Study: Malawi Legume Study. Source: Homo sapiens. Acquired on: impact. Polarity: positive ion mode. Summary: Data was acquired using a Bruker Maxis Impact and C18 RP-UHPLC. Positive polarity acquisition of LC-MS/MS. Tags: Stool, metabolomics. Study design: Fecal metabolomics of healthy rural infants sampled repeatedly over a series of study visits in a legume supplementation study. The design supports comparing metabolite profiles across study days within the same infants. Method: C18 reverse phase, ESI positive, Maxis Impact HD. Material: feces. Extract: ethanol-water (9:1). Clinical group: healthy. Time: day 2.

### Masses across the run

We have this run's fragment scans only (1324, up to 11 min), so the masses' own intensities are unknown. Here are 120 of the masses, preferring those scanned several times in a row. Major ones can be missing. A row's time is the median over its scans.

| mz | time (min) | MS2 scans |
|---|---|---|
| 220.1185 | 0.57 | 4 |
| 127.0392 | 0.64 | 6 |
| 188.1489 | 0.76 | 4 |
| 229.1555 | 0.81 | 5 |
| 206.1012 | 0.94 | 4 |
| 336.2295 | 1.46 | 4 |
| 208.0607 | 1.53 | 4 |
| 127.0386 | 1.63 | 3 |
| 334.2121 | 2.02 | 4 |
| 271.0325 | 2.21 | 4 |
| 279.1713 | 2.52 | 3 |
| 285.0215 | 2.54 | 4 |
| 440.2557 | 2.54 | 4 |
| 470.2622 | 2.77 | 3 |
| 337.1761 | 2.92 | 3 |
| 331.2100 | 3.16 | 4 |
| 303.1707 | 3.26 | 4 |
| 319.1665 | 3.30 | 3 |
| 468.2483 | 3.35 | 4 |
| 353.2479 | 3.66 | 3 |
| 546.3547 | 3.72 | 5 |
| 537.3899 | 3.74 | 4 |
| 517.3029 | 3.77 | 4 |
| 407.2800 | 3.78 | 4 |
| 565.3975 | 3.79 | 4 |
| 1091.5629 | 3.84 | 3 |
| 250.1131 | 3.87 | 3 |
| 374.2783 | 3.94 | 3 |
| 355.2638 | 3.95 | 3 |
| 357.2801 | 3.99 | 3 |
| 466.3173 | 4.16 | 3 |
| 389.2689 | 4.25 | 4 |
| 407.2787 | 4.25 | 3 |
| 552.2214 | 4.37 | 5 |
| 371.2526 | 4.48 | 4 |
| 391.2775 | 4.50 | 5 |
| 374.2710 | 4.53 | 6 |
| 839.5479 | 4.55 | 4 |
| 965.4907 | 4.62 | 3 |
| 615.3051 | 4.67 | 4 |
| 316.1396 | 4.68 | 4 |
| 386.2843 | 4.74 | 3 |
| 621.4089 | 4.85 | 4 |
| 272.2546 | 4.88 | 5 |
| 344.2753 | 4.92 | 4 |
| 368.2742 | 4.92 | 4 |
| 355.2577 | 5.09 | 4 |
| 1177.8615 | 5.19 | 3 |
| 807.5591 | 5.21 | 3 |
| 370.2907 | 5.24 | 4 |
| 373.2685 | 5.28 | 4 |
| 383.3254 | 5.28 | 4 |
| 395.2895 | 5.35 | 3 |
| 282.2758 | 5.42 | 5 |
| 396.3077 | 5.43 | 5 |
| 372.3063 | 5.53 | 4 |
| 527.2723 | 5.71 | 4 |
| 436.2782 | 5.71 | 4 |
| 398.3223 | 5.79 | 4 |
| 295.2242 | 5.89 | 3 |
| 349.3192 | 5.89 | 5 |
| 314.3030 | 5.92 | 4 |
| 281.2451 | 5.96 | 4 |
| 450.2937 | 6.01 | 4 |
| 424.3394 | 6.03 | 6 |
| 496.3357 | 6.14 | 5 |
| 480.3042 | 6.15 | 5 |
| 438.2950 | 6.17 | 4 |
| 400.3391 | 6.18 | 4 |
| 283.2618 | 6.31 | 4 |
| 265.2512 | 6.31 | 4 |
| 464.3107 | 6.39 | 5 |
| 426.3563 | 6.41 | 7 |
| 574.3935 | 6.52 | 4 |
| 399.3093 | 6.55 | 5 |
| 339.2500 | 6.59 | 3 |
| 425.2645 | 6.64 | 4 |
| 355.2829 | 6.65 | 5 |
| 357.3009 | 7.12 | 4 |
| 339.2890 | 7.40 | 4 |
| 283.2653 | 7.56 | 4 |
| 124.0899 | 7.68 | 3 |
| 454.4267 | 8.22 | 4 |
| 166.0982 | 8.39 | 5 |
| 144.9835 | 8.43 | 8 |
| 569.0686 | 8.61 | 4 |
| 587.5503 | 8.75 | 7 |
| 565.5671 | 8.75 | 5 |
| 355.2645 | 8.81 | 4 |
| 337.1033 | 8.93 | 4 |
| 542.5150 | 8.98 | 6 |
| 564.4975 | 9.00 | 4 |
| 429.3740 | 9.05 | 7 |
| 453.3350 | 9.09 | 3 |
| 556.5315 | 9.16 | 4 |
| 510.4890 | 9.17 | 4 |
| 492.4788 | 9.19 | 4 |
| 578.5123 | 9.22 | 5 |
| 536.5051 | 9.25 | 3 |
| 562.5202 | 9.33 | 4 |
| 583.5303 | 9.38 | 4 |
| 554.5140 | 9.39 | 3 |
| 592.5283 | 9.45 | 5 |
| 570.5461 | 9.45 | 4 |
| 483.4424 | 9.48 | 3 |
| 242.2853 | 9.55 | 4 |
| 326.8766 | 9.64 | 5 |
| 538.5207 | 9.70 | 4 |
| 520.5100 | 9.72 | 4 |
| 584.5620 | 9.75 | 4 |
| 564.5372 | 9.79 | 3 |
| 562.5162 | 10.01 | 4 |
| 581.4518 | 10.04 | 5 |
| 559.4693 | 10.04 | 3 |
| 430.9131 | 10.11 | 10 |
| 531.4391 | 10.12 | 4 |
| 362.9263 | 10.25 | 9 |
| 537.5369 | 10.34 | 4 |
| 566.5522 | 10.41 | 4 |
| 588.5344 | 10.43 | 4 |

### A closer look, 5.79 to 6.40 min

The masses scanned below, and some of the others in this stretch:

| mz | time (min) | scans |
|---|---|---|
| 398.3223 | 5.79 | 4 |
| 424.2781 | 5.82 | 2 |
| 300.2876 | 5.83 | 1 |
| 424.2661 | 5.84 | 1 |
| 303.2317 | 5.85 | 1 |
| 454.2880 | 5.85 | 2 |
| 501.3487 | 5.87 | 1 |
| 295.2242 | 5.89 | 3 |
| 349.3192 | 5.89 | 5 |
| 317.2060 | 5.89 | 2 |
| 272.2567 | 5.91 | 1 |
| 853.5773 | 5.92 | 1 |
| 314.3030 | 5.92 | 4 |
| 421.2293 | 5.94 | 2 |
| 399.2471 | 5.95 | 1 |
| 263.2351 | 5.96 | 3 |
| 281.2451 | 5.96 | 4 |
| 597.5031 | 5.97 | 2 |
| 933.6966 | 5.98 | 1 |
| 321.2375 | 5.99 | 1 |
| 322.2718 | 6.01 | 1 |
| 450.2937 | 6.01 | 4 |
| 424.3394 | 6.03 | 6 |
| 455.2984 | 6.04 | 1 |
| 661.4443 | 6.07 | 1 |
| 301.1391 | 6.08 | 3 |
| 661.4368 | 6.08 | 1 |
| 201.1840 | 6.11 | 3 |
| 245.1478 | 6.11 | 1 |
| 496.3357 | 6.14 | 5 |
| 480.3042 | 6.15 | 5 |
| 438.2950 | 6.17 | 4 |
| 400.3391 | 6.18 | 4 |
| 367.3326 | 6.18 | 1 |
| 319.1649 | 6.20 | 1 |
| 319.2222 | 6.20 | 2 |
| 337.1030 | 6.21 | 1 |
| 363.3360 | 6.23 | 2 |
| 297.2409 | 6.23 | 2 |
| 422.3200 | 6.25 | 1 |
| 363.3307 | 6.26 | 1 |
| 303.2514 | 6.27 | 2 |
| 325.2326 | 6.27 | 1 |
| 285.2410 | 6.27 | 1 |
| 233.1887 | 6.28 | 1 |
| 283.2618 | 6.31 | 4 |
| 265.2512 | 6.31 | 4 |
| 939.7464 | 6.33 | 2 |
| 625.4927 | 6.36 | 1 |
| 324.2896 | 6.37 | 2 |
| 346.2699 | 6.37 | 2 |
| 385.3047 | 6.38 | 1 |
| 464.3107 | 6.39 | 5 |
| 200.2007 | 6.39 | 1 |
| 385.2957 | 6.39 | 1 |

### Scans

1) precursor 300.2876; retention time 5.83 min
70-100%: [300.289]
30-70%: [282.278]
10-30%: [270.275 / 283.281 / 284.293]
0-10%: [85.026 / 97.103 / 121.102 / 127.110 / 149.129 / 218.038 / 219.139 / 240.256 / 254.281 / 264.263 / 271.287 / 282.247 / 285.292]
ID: Ion formula probably C18H38NO2+.

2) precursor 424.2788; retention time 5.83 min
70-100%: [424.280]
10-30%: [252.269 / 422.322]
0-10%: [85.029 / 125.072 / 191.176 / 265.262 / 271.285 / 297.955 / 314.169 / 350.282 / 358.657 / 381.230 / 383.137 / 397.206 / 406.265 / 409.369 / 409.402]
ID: Ion formula probably C20H43NO6P+. A better scan would help confirm this.

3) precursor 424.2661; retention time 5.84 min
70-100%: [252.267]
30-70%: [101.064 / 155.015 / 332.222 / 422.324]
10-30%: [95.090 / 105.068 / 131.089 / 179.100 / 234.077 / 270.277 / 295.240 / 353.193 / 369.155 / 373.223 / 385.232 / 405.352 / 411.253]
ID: No confident formula. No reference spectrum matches.

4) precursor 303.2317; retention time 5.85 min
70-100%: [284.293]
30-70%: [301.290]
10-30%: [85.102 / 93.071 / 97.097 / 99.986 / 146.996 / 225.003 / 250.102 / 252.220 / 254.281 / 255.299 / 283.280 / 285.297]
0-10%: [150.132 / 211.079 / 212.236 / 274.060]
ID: Ion formula probably C20H31O2+. A better scan would help confirm this.

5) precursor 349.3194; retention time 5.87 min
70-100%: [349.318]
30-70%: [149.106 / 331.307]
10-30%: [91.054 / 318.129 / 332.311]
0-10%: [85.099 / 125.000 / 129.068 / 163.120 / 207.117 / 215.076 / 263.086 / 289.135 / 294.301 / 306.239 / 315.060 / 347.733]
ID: Ion formula probably C20H42N2NaO+. Another ion of the same compound would help confirm this. Estimated probability 0.68.
Peak assignments: 91.054 C7H7+ | 149.106 C7H14N2Na+ | 163.120 C8H16N2Na+ | 331.307 C20H40N2Na+ | 349.318 C20H42N2NaO+ precursor

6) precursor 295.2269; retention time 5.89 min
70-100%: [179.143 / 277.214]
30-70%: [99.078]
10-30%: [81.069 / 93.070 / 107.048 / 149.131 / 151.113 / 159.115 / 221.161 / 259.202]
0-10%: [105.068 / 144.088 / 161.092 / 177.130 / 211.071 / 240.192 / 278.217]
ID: Composition C18H31O3+; not identified further. Estimated probability 1.00.
Peak assignments: 81.069 C6H9+ | 93.070 C7H9+ | 149.131 C11H17+ | 151.113 C10H15O+ | 179.143 C12H19O+ | 277.214 C18H29O2+

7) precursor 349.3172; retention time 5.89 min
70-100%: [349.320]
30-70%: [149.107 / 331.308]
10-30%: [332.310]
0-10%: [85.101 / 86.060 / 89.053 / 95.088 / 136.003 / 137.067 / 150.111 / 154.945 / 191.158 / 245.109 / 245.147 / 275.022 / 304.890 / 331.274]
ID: Precursor loses H2O to 331.308. Low-mass fragments fit 149.107 C9H13N2+, 86.060 C4H8NO+, 85.101 C6H13+. No confident formula. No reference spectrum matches.

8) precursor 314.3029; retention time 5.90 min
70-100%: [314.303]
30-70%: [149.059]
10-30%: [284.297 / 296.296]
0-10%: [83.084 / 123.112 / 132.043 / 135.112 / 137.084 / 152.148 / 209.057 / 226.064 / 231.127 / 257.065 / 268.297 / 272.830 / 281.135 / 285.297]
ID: Precursor loses CH2O2 to 268.297. No confident formula. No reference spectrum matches.

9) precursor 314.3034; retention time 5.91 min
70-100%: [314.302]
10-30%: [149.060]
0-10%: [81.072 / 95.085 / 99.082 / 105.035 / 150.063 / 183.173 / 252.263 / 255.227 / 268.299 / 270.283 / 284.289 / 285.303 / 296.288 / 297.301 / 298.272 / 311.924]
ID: Precursor loses CH2O2 to 268.299. Low-mass fragments fit 95.085 C7H11+. No confident formula. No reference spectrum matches.

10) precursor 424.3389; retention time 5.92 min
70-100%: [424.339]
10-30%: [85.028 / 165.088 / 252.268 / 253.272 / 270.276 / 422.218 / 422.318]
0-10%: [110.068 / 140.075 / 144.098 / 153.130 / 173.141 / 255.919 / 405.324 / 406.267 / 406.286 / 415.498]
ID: Composition C25H46NO4+; not identified further. A better scan would help confirm this.

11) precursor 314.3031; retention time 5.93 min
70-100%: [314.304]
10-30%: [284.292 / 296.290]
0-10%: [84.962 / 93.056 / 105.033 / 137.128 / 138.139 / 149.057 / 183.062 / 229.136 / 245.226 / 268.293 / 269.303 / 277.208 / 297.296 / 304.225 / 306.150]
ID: Composition C19H40NO2+; not identified further. A better scan would help confirm this.

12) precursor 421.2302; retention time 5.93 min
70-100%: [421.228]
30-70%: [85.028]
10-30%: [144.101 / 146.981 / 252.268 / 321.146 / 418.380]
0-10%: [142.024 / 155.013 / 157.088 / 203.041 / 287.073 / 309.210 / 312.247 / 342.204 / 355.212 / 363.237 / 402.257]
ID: Low-mass fragments fit 85.028 C4H5O2+. No confident formula. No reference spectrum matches.

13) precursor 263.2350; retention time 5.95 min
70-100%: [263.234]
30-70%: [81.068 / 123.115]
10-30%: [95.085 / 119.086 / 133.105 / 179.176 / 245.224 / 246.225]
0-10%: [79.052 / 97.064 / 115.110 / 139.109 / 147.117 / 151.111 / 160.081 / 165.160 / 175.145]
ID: Precursor loses H2O to 245.224. Low-mass fragments fit 147.117 C11H15+. Ranked ion formulas (unconfirmed): C16H32NaO+, score 0.13. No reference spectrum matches.

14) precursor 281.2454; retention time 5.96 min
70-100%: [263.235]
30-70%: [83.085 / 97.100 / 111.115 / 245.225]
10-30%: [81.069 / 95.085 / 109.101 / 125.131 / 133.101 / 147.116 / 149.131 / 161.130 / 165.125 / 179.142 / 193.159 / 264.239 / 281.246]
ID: Ion C18H33O2+, likely [M+H]+ of C18H32O2; structure open. Estimated probability 0.84. Class: Fatty Acyls.
Peak assignments: 81.069 C6H9+ | 83.085 C6H11+ | 95.085 C7H11+ | 97.100 C7H13+ | 109.101 C8H13+ | 133.101 C10H13+ | 147.116 C11H15+ | 149.131 C11H17+ | 193.159 C13H21O+ | 245.225 C18H29+ | 263.235 C18H31O+ | 281.246 C18H33O2+ precursor

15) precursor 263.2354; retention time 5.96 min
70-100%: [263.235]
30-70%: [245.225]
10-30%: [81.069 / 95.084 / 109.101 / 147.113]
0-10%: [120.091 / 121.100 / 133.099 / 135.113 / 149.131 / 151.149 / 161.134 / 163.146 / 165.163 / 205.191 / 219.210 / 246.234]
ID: Elutes with scan 14, and the two masses fit one molecule, C18H32O2, as [M+H]+ there and [M+H-H2O]+ here. That would make the ion C18H31O+.
Peak assignments: 109.101 C8H13+ | 121.100 C9H13+ | 149.131 C11H17+ | 151.149 C11H19+ | 165.163 C12H21+ | 219.210 C16H27+ | 245.225 C18H29+ | 263.235 C18H31O+ precursor

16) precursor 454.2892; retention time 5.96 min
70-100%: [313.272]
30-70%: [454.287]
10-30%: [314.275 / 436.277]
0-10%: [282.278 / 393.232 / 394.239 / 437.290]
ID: Composition C21H45NO7P+; not identified further. Estimated probability 1.00. Class: Glycerophospholipids.
Peak assignments: 282.278 C18H36NO+ | 313.272 C19H37O3+

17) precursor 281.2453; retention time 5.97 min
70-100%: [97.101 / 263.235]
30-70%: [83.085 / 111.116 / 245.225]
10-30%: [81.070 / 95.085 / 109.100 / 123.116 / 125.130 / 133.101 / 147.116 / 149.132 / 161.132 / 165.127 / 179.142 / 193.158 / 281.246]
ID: Ion C18H33O2+, likely [M+H]+ of C18H32O2; structure open. Estimated probability 0.84. Class: Fatty Acyls.
Peak assignments: 81.070 C6H9+ | 83.085 C6H11+ | 95.085 C7H11+ | 97.101 C7H13+ | 111.116 C8H15+ | 123.116 C9H15+ | 133.101 C10H13+ | 147.116 C11H15+ | 149.132 C11H17+ | 165.127 C11H17O+ | 179.142 C12H19O+ | 193.158 C13H21O+ | 245.225 C18H29+ | 281.246 C18H33O2+ precursor

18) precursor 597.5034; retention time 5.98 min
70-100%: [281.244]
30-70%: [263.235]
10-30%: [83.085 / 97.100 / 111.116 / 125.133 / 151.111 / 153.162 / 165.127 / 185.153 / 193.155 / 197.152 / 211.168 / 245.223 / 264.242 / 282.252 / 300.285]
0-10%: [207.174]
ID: Composition C36H69O6+; not identified further. Estimated probability 0.99. Class: Fatty Acyls.
Peak assignments: 83.085 C6H11+ | 97.100 C7H13+ | 111.116 C8H15+ | 125.133 C9H17+ | 151.111 C10H15O+ | 165.127 C11H17O+ | 185.153 C11H21O2+ | 197.152 C12H21O2+ | 207.174 C14H23O+ | 211.168 C13H23O2+ | 263.235 C18H31O+

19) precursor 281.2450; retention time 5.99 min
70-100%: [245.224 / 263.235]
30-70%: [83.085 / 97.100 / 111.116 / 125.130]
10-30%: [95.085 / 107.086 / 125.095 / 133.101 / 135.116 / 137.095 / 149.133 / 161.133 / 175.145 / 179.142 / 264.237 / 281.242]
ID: Ion C18H33O2+, likely [M+H]+ of C18H32O2; structure open.

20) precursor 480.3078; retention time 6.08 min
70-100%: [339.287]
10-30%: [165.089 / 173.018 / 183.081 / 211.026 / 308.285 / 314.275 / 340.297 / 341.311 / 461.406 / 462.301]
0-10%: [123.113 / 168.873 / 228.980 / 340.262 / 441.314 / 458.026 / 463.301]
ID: Fragments are those of a lysophosphatidylethanolamine. Mass fits LPE 18:1, C23H46NO7P, as [M+H]+. Double-bond position and branching are not determined.
Peak assignments: 183.081 C13H11O+ | 339.287 C21H39O3+ | 340.262 C16H39NO4P+ | 462.301 C23H45NO6P+

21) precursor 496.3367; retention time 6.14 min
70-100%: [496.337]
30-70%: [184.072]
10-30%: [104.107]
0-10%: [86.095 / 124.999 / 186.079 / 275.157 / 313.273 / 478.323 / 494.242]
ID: Composition C24H51NO7P+; not identified further. Estimated probability 0.99. Class: Glycerophospholipids.
Peak assignments: 104.107 C5H14NO+ | 124.999 C2H6O4P+ | 184.072 C5H15NO4P+ | 313.273 C19H37O3+ | 496.337 C24H51NO7P+ precursor

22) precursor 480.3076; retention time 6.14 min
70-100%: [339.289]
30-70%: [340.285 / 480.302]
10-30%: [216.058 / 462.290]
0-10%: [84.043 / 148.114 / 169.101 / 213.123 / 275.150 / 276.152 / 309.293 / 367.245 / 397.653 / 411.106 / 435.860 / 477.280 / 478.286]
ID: lysophosphatidylethanolamine; LPE 18:1; C23H46NO7P; [M+H]+.
Peak assignments: 169.101 C13H13+ | 339.289 C21H39O3+ | 340.285 C20H38NO3+

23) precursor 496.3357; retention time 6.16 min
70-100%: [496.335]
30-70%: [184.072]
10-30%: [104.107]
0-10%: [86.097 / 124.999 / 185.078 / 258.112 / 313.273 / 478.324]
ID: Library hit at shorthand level: LPC 16:0 | C24H50NO7P | [M+H]+. Branching and the place of the chain on the backbone are not determined.
Peak assignments: 86.097 C5H12N+ | 104.107 C5H14NO+ | 124.999 C2H6O4P+ | 184.072 C5H15NO4P+ | 313.273 C19H37O3+ | 496.335 C24H51NO7P+ precursor

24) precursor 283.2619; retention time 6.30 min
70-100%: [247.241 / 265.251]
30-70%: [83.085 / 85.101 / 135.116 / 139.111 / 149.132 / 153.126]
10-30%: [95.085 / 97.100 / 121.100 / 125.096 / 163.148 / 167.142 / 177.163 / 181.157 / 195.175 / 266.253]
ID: Composition C18H35O2+; not identified further. Estimated probability 1.00.
Peak assignments: 83.085 C6H11+ | 85.101 C6H13+ | 95.085 C7H11+ | 97.100 C7H13+ | 121.100 C9H13+ | 125.096 C8H13O+ | 135.116 C10H15+ | 139.111 C9H15O+ | 149.132 C11H17+ | 153.126 C10H17O+ | 181.157 C12H21O+ | 195.175 C13H23O+ | 247.241 C18H31+ | 265.251 C18H33O+

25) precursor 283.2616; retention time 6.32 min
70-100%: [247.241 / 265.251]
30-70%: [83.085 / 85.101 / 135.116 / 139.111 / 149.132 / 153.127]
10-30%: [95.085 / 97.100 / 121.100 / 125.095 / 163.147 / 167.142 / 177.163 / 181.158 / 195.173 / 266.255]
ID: Composition C18H35O2+; not identified further. Estimated probability 1.00.
Peak assignments: 83.085 C6H11+ | 85.101 C6H13+ | 95.085 C7H11+ | 97.100 C7H13+ | 121.100 C9H13+ | 125.095 C8H13O+ | 135.116 C10H15+ | 139.111 C9H15O+ | 149.132 C11H17+ | 153.127 C10H17O+ | 167.142 C11H19O+ | 181.158 C12H21O+ | 195.173 C13H23O+ | 247.241 C18H31+ | 265.251 C18H33O+

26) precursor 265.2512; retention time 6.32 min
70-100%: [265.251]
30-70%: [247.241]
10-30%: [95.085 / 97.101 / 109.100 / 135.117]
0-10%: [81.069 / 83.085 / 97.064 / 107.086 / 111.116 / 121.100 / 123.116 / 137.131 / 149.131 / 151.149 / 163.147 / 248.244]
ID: Composition C18H33O+; not identified further. Estimated probability 1.00. Class: Fatty Acyls.
Peak assignments: 81.069 C6H9+ | 83.085 C6H11+ | 95.085 C7H11+ | 97.064 C6H9O+ | 97.101 C7H13+ | 107.086 C8H11+ | 109.100 C8H13+ | 111.116 C8H15+ | 121.100 C9H13+ | 123.116 C9H15+ | 135.117 C10H15+ | 149.131 C11H17+ | 151.149 C11H19+ | 247.241 C18H31+ | 265.251 C18H33O+ precursor

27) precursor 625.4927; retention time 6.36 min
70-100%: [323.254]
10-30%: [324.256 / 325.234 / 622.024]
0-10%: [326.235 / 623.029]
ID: Ranked ion formulas (unconfirmed): C32H70N2O7P+, score 0.10. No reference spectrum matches.

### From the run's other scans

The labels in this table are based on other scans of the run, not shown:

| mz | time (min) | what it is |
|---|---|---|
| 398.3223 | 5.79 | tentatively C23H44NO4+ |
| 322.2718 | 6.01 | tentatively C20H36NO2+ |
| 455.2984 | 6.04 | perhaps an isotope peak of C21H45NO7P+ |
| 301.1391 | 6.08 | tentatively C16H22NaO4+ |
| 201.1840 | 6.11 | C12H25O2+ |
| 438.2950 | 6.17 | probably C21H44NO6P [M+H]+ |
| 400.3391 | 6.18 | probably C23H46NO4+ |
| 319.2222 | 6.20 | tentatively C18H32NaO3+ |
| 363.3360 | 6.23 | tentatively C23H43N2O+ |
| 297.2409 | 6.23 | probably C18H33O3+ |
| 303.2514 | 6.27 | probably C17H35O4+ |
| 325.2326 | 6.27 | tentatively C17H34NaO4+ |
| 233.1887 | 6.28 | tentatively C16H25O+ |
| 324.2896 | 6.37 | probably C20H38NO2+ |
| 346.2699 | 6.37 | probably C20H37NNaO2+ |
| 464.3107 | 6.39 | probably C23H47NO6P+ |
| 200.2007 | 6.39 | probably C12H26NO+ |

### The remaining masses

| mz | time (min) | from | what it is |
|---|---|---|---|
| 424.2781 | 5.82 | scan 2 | tentatively C20H43NO6P+ |
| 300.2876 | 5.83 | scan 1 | tentatively C18H38NO2+ |
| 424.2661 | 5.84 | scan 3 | unknown |
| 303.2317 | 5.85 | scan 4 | tentatively C20H31O2+ |
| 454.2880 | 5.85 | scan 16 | C21H45NO7P+ |
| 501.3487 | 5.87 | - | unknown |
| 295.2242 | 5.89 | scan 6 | C18H31O3+ |
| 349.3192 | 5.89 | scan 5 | tentatively C20H42N2NaO+ |
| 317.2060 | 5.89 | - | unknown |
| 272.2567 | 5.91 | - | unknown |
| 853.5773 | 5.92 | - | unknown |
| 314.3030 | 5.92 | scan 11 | probably C19H40NO2+ |
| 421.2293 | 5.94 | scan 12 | unknown |
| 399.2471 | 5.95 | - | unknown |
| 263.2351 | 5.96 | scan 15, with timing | probably [M+H-H2O]+ of the molecule that gives 281.2451 (C18H32O2) |
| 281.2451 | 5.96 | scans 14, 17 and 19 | probably C18H32O2 [M+H]+ |
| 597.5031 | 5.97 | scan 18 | C36H69O6+ |
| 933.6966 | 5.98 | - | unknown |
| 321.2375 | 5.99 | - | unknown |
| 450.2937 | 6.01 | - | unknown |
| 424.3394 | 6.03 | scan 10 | probably C25H46NO4+ |
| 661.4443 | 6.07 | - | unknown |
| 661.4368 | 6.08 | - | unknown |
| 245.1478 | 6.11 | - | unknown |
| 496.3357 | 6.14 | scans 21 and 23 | putatively LPC 16:0, C24H50NO7P [M+H]+ |
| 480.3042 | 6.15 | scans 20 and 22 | LPE 18:1, C23H46NO7P [M+H]+ |
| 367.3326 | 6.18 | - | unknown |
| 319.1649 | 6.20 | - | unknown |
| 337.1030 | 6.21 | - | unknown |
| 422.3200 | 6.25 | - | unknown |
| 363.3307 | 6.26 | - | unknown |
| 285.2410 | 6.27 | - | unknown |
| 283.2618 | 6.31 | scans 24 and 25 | C18H35O2+ |
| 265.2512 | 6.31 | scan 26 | C18H33O+ |
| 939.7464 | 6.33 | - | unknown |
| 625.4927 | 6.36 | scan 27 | unknown |
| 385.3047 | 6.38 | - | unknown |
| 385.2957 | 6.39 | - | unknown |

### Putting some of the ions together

- At 5.96 min, 2 masses probably come from one molecule, C18H32O2: 281.2451 [M+H]+ and 263.2351 [M+H-H2O]+.